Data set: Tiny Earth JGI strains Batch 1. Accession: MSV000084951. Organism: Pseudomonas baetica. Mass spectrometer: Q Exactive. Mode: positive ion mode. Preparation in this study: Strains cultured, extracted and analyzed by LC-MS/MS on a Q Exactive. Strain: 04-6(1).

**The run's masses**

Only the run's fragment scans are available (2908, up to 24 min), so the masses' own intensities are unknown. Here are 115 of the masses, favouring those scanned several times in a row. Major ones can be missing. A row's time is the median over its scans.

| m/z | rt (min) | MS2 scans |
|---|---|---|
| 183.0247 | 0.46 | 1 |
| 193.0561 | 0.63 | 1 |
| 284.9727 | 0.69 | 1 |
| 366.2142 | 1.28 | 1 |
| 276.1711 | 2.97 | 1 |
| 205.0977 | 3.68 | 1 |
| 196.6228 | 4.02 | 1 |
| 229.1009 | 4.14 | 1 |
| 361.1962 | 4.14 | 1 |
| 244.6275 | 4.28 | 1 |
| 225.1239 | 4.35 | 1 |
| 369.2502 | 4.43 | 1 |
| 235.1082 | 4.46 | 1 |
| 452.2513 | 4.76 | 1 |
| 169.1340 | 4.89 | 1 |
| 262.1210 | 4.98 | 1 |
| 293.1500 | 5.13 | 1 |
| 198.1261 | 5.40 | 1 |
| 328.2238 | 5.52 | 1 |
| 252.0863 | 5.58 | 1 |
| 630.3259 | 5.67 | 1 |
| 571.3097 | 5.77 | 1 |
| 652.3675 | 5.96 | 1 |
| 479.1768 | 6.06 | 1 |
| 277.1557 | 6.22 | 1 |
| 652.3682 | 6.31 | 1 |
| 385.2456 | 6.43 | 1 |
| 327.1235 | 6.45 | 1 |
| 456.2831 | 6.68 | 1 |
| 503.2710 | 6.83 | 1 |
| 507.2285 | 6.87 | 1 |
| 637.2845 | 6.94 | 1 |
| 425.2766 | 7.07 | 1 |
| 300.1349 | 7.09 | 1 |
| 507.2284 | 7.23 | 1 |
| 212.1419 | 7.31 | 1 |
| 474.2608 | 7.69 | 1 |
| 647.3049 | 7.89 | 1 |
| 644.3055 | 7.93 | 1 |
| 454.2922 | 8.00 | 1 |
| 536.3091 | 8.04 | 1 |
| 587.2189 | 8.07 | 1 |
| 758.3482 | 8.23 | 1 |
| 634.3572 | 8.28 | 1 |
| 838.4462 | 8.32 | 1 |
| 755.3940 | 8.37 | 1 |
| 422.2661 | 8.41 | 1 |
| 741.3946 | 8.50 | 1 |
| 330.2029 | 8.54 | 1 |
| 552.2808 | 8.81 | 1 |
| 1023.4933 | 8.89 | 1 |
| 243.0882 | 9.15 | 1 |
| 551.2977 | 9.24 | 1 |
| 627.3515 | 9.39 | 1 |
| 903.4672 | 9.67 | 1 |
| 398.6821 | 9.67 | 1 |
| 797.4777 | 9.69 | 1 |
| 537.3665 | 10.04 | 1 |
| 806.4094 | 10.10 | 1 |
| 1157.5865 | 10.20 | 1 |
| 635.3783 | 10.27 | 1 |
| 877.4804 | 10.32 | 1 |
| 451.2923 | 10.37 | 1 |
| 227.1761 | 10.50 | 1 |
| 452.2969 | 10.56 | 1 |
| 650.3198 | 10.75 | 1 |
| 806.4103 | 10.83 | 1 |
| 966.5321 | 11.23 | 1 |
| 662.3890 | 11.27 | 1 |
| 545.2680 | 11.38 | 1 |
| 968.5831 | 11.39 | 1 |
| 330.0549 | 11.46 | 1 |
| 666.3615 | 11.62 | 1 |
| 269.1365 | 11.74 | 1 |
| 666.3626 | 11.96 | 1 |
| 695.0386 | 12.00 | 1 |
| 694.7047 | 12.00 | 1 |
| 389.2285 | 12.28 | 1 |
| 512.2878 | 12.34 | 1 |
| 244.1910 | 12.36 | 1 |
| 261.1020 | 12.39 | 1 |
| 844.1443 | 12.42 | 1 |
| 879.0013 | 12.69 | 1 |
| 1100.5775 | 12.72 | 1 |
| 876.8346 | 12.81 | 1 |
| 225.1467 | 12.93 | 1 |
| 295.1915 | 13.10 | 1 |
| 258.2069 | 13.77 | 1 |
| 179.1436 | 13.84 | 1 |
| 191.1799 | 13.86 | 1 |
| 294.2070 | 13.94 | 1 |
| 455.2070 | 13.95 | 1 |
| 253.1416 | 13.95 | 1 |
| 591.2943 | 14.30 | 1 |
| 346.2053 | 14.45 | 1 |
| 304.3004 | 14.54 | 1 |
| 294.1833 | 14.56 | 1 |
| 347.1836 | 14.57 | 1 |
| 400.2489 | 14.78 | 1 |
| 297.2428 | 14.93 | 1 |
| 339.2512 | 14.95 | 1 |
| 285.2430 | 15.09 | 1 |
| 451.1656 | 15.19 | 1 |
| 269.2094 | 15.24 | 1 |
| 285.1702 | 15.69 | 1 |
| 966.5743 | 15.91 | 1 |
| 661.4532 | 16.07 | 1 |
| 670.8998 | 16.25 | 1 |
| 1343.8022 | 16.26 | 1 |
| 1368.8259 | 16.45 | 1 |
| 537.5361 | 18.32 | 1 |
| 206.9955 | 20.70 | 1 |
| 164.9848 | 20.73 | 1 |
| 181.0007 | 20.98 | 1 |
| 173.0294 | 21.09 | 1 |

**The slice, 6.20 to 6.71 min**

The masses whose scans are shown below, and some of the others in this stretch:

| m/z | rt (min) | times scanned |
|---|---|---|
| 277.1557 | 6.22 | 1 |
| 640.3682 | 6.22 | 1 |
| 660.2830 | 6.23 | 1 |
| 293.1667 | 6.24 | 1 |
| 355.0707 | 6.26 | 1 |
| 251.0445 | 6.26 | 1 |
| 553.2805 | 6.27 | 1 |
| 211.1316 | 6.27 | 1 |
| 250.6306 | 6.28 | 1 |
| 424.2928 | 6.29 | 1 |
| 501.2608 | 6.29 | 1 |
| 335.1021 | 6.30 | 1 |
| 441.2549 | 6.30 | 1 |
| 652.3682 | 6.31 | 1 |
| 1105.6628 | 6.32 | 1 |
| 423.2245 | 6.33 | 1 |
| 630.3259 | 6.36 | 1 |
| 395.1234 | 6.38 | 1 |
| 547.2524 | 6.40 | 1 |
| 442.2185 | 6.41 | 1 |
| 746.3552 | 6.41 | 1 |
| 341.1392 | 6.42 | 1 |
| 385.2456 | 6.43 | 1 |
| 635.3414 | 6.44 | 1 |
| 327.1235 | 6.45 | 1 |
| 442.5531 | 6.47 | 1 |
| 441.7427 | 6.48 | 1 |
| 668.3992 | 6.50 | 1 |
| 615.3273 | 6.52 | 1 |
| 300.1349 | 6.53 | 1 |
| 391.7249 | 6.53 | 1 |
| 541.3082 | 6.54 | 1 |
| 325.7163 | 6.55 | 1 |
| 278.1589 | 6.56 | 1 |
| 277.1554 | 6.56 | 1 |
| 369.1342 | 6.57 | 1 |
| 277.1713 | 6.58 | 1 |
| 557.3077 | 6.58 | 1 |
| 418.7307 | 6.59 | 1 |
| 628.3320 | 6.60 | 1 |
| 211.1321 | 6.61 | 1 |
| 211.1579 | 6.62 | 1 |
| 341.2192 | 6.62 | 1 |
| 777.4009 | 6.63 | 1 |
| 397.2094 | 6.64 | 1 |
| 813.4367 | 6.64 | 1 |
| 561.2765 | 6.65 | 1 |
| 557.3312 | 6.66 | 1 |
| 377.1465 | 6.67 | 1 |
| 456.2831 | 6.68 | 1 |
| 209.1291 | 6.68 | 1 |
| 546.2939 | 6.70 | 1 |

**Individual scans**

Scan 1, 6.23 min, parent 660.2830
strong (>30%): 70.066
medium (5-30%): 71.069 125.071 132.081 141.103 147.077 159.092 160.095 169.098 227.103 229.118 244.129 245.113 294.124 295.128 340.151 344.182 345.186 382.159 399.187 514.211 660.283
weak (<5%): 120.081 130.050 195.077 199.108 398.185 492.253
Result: Tentatively NC(=O)CCC(NC(=O)C(CC(=O)O)NC(=O)C(Cc1c[nH]c2ccccc12)NC(=O)C1CCCN1C(=O)C(N)CC(N)=O)C(=O)O or a related isomer (C29H38N8O10, [M+H]+). (p = 0.65) Likely class: Polypeptides. What was isolated is the M+1 isotope of that ion.

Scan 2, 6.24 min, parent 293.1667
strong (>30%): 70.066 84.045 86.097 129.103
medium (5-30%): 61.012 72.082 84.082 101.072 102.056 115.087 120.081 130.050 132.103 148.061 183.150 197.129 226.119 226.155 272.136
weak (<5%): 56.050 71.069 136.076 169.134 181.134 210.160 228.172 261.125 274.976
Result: By mass alone: 132.103 C6H14NO2+, 130.050 C5H8NO3+, 120.081 C8H10N+, 115.087 C5H11N2O+, 102.056 C4H8NO2+, 101.072 C4H9N2O+, 86.097 C5H12N+, 84.082 C5H10N+, 84.045 C4H6NO+. Possible markers: 120.081 (phenylalanine immonium), 86.097 (leucine or isoleucine immonium), 84.082 (lysine or pipecolate immonium). Formula: undetermined. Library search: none.

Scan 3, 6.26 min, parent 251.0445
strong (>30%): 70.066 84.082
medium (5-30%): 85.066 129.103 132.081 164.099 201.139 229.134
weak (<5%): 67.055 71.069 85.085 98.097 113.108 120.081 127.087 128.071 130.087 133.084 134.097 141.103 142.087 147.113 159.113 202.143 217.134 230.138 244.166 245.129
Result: By mass alone: 85.066 C5H9O+, 84.082 C5H10N+. Possible markers: 84.082 (lysine or pipecolate immonium). Formula: undetermined. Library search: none.

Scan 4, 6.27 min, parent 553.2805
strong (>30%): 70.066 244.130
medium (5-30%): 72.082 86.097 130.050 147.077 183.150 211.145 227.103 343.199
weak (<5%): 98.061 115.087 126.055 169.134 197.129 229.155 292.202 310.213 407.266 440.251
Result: By mass alone: 147.077 C5H11N2O3+, 130.050 C5H8NO3+, 86.097 C5H12N+. Formula: undetermined. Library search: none.

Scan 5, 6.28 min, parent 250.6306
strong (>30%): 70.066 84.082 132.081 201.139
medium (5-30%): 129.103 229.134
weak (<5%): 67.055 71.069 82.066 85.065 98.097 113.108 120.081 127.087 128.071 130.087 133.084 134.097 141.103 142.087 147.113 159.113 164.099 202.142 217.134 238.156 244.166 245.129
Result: Formula: undetermined. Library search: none.

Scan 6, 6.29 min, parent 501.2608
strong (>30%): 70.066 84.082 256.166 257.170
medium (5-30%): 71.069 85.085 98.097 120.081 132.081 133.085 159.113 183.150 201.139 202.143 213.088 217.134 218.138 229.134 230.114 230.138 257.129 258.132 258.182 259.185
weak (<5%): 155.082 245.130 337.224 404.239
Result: By mass alone: 159.113 C7H15N2O2+, 132.081 C9H10N+, 120.081 C8H10N+, 98.097 C6H12N+, 84.082 C5H10N+. Possible markers: 84.082 (lysine or pipecolate immonium). Formula: undetermined. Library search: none.

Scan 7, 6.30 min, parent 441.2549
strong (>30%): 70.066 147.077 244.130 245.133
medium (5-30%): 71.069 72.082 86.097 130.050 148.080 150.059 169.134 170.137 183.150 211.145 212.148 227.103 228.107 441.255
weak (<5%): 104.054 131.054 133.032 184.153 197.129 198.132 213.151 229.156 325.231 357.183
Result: C20H34N5O6+; most likely C20H33N5O6 as [M+H]+. No structure assigned. What was isolated is the M+1 isotope of that ion. (p = 0.88)

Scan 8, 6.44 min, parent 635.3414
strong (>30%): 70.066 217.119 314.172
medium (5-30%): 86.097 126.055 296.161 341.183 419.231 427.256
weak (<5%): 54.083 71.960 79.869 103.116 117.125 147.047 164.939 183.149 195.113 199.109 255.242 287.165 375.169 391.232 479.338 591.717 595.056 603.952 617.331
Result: C30H47N6O9+; most likely C30H46N6O9 as [M+H]+. No structure assigned. (p = 0.77).
Fragment ions:
  70.066: C4H8N+
  86.097: C5H12N+
  126.055: C6H8NO2+
  217.119: C9H17N2O4+
  296.161: C14H22N3O4+
  314.172: C14H24N3O5+
  419.231: C21H31N4O5+
  427.256: C20H35N4O6+
  617.331: C30H45N6O8+ loss of H2O
Structure candidates for C30H46N6O9 [M+H]+, most likely first:
  CC(C)CC(NC(=O)C1CCCN1C(=O)C1CCC(=O)N1)C(=O)N1CCCC1C(=O)N1CCCC1C(=O)NC(C(=O)O)C(C)O (in silico), p=0.12
  other, p=0.88

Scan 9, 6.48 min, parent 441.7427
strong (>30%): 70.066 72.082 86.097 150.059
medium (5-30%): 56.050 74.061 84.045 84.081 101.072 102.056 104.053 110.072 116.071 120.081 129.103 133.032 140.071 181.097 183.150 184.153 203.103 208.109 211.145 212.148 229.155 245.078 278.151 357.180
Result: By mass alone: 140.071 C7H10NO2+, 129.103 C6H13N2O+, 120.081 C8H10N+, 116.071 C5H10NO2+, 110.072 C5H8N3+, 102.056 C4H8NO2+, 101.072 C4H9N2O+, 86.097 C5H12N+, 84.081 C5H10N+, 84.045 C4H6NO+. Possible markers: 86.097 (leucine or isoleucine immonium), 84.045 (glutamate or glutamine fragment). Formula: undetermined. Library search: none.

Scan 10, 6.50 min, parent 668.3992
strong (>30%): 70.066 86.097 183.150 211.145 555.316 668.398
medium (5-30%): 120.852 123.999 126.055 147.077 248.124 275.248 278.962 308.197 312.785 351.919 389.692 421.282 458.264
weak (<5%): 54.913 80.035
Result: Tentatively CCC(C)C(N)C(=O)N1CCCC1C(=O)N1CCCC1C(=O)NC(CC(C)C)C(=O)NC(C(=O)NC(CCC(N)=O)C(=O)O)C(C)O or a related isomer (C31H53N7O9, [M+H]+). (p = 0.52). Likely class: Polypeptides.
Fragment ions:
  70.066: C4H8N+
  80.035: CH6NO3+
  86.097: C5H12N+
  126.055: C6H8NO2+
  147.077: C5H11N2O3+
  183.150: C10H19N2O+
  211.145: C11H19N2O2+
  248.124: C9H18N3O5+
  308.197: C16H26N3O3+
  555.316: C25H43N6O8+ loss of C6H11NO
  668.398: C31H54N7O9+ precursor
Structure candidates for C31H53N7O9 [M+H]+, most likely first:
  CCC(C)C(N)C(=O)N1CCCC1C(=O)N1CCCC1C(=O)NC(CC(C)C)C(=O)NC(C(=O)NC(CCC(N)=O)C(=O)O)C(C)O, p=0.19
  other, p=0.81

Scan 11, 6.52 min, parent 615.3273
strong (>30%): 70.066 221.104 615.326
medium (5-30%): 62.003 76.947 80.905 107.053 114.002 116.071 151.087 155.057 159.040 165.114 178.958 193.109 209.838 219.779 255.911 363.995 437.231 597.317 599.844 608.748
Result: Precursor loses H2O to 597.317. By mass alone: 165.114 C8H13N4+, 151.087 C8H11N2O+, 116.071 C5H10NO2+. Formula: undetermined. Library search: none.

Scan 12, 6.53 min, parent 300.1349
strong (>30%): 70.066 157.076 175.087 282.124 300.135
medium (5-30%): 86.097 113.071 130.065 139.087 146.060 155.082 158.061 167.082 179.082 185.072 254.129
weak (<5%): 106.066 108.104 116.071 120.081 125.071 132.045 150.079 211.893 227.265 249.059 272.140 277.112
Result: Tentatively O=C1C2CC3(O)c4ccccc4NC3N2C(=O)C2CCCN12 or a related isomer (C16H17N3O3, [M+H]+). (p = 0.53). Likely class: Indoles and derivatives.
Fragment ions:
  70.066: C4H8N+
  86.097: C5H12N+
  113.071: C5H9N2O+ loss of C11H9NO2
  130.065: C9H8N+ loss of C7H10N2O3
  139.087: C7H11N2O+ loss of C9H7NO2
  146.060: C9H8NO+ loss of C7H10N2O2
  155.082: C7H11N2O2+ loss of C9H7NO
  157.076: C10H9N2+ loss of C6H9NO3
  158.061: C10H8NO+ loss of C6H10N2O2
  167.082: C8H11N2O2+ loss of C8H7NO
  175.087: C10H11N2O+ loss of C6H7NO2
  179.082: C9H11N2O2+ loss of C7H7NO
  185.072: C11H9N2O+ loss of C5H9NO2
  254.129: C15H16N3O+ loss of CH2O2
  282.124: C16H16N3O2+ loss of H2O
  300.135: C16H18N3O3+ precursor

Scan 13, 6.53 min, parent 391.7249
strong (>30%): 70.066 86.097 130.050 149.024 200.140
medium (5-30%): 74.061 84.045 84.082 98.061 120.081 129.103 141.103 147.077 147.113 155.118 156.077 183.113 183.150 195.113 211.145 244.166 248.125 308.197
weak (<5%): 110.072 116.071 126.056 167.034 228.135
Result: By mass alone: 156.077 C6H10N3O2+, 155.118 C8H15N2O+, 147.113 C6H15N2O2+, 147.077 C5H11N2O3+, 141.103 C7H13N2O+, 130.050 C5H8NO3+, 129.103 C6H13N2O+, 120.081 C8H10N+, 98.061 C5H8NO+, 86.097 C5H12N+, 84.082 C5H10N+. Possible markers: 86.097 (leucine or isoleucine immonium). Formula: undetermined. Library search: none.

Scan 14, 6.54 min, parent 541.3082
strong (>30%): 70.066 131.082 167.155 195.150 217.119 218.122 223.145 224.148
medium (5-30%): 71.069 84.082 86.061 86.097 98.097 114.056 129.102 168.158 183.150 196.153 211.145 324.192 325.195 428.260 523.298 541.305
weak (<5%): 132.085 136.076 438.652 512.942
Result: By mass alone: 167.155 C10H19N2+, 131.082 C5H11N2O2+, 129.102 C6H13N2O+, 114.056 C5H8NO2+, 98.097 C6H12N+, 86.097 C5H12N+, 86.061 C4H8NO+. Formula: undetermined. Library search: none.

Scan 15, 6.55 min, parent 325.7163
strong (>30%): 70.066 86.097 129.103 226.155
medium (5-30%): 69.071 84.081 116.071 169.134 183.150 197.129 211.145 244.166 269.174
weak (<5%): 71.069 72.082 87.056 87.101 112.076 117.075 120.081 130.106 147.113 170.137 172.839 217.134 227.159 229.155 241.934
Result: By mass alone: 116.071 C5H10NO2+, 86.097 C5H12N+, 84.081 C5H10N+. Possible markers: 86.097 (leucine or isoleucine immonium). Formula: undetermined. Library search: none.

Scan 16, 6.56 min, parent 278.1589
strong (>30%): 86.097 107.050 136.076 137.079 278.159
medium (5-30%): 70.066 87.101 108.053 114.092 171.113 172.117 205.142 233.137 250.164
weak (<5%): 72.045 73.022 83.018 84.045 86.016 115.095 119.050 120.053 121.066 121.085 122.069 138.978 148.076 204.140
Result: Ion formula C15H21N2O3+; adduct and structure open. (p = 0.94) Likely class: Carboxylic acids and derivatives. What was isolated is the M+1 isotope of that ion.

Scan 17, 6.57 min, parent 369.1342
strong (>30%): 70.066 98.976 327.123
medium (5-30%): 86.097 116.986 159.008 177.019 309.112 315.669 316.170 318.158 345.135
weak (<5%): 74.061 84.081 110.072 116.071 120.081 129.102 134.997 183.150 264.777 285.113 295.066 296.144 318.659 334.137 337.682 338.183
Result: Precursor loses C2H2O to 327.123. By mass alone: 86.097 C5H12N+. Possible markers: 86.097 (leucine or isoleucine immonium). Formula: undetermined. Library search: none.

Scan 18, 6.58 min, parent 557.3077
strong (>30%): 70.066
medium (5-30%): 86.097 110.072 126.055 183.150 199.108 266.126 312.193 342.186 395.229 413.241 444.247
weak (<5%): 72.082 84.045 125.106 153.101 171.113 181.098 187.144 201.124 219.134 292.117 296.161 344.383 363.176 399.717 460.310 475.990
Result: By mass alone: 126.055 C6H8NO2+, 110.072 C5H8N3+, 86.097 C5H12N+. Possible markers: 86.097 (leucine or isoleucine immonium). Formula: undetermined. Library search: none.

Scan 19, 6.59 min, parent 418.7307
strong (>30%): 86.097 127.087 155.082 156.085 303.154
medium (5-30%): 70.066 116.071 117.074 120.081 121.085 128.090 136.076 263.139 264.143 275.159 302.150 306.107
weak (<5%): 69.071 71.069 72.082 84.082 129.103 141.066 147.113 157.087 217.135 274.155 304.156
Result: By mass alone: 155.082 C7H11N2O2+, 136.076 C8H10NO+, 127.087 C6H11N2O+, 120.081 C8H10N+, 116.071 C5H10NO2+, 86.097 C5H12N+. Possible markers: 120.081 (phenylalanine immonium), 86.097 (leucine or isoleucine immonium). Formula: undetermined. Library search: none.

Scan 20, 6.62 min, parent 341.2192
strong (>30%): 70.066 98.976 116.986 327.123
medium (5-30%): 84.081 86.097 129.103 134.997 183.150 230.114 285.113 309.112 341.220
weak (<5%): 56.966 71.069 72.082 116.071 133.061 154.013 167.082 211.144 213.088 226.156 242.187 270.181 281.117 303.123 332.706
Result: C16H29N4O4+; most likely C16H28N4O4 as [M+H]+. No structure assigned. Some main peaks are unassigned, so the spectrum may be mixed.

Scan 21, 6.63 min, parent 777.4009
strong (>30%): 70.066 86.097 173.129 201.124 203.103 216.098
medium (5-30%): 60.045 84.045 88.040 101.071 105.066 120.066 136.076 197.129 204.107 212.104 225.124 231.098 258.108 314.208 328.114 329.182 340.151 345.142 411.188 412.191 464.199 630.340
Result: By mass alone: 173.129 C8H17N2O2+, 136.076 C8H10NO+, 120.066 C4H10NO3+, 105.066 C3H9N2O2+, 101.071 C4H9N2O+, 88.040 C3H6NO2+, 86.097 C5H12N+, 84.045 C4H6NO+. Possible markers: 136.076 (tyrosine immonium), 86.097 (leucine or isoleucine immonium). Formula: undetermined. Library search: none.

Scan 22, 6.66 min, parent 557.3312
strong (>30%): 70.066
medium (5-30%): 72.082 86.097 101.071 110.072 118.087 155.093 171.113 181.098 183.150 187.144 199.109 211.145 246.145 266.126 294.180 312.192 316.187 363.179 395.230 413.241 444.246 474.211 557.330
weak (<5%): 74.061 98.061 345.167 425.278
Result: Best ion formula, uncertain: C25H45N6O8+. (p = 0.60).
Fragment ions:
  70.066: C4H8N+
  72.082: C4H10N+
  86.097: C5H12N+
  101.071: C4H9N2O+
  110.072: C5H8N3+
  118.087: C5H12NO2+
  155.093: C6H11N4O+
  171.113: C8H15N2O2+
  181.098: C9H13N2O2+
  183.150: C10H19N2O+
  187.144: C9H19N2O2+
  199.109: C9H15N2O3+
  211.145: C11H19N2O2+
  246.145: C10H20N3O4+
  266.126: C11H16N5O3+
  312.192: C15H26N3O4+
  363.179: C15H27N2O8+ loss of C10H18N4
  395.230: C19H31N4O5+ loss of C6H14N2O3
  413.241: C19H33N4O6+ loss of C6H12N2O2
  444.246: C19H34N5O7+ loss of C6H11NO
  557.330: C25H45N6O8+ precursor

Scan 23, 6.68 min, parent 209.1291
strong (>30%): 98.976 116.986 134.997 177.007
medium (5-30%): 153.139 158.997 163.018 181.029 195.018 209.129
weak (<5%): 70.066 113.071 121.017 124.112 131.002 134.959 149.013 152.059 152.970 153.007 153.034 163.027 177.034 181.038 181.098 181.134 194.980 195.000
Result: Best ion formula, uncertain: C11H17N2O2+. This spectrum alone may not be enough to confirm it. Some main peaks are unassigned, so the spectrum may be mixed.

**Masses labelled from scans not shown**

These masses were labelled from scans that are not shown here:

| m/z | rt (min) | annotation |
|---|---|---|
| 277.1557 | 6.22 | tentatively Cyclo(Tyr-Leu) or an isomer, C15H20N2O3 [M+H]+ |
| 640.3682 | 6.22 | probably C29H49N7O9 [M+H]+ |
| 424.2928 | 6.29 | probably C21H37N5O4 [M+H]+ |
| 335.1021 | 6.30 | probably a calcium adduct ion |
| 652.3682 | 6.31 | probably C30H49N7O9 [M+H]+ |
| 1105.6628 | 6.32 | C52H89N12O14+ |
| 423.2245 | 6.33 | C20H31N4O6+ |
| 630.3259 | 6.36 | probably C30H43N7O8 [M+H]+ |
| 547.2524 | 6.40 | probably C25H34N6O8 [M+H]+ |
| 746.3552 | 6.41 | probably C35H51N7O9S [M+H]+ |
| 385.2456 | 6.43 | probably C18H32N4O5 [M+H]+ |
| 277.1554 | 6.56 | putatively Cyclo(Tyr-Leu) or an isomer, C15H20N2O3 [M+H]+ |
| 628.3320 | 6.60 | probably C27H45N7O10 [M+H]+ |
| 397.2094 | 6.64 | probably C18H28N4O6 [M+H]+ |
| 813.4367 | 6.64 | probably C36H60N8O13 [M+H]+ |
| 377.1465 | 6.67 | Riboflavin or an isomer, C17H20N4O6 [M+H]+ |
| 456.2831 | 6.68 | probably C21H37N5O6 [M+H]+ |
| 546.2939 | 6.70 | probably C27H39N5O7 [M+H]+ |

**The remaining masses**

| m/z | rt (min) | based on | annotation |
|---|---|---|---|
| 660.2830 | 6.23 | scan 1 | perhaps an isotope peak of C29H39N8O10+ |
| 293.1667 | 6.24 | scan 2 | no label |
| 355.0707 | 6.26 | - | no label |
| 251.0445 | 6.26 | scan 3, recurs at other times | no label (perhaps background, or a peak's tail) |
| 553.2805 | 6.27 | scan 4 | no label |
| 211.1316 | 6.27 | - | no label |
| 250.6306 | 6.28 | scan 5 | no label |
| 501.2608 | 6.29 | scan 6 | no label |
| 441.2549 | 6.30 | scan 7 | perhaps an isotope peak of C20H34N5O6+ |
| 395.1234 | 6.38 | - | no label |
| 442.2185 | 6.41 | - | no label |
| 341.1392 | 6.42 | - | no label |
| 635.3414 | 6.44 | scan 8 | probably C30H46N6O9 [M+H]+ |
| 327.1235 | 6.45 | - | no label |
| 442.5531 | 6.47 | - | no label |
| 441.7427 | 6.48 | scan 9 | no label |
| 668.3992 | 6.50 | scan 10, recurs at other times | tentatively CCC(C)C(N)C(=O)N1CCCC1C(=O)N1CCCC1C(=O)NC(CC(C)C)C(=O)NC(C(=O)NC(CCC(N)=O)C(=O)O)C(C)O or an isomer, C31H53N7O9 [M+H]+ (perhaps background, or a peak's tail) |
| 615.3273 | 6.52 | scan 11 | no label |
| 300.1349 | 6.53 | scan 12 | tentatively O=C1C2CC3(O)c4ccccc4NC3N2C(=O)C2CCCN12 or an isomer, C16H17N3O3 [M+H]+ |
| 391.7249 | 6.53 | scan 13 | no label |
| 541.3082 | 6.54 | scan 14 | no label |
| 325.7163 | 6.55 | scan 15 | no label |
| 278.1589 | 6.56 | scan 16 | perhaps an isotope peak of C15H21N2O3+ |
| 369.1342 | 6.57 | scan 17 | no label |
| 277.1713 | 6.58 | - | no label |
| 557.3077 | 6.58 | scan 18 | no label |
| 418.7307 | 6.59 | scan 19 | no label |
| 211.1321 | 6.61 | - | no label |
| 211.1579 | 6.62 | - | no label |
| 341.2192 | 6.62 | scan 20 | probably C16H28N4O4 [M+H]+ (the spectrum may be mixed) |
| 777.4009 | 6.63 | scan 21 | no label |
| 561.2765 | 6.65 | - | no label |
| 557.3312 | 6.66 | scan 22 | tentatively C25H45N6O8+ |
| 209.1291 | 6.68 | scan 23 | tentatively C11H17N2O2+ (the spectrum may be mixed) |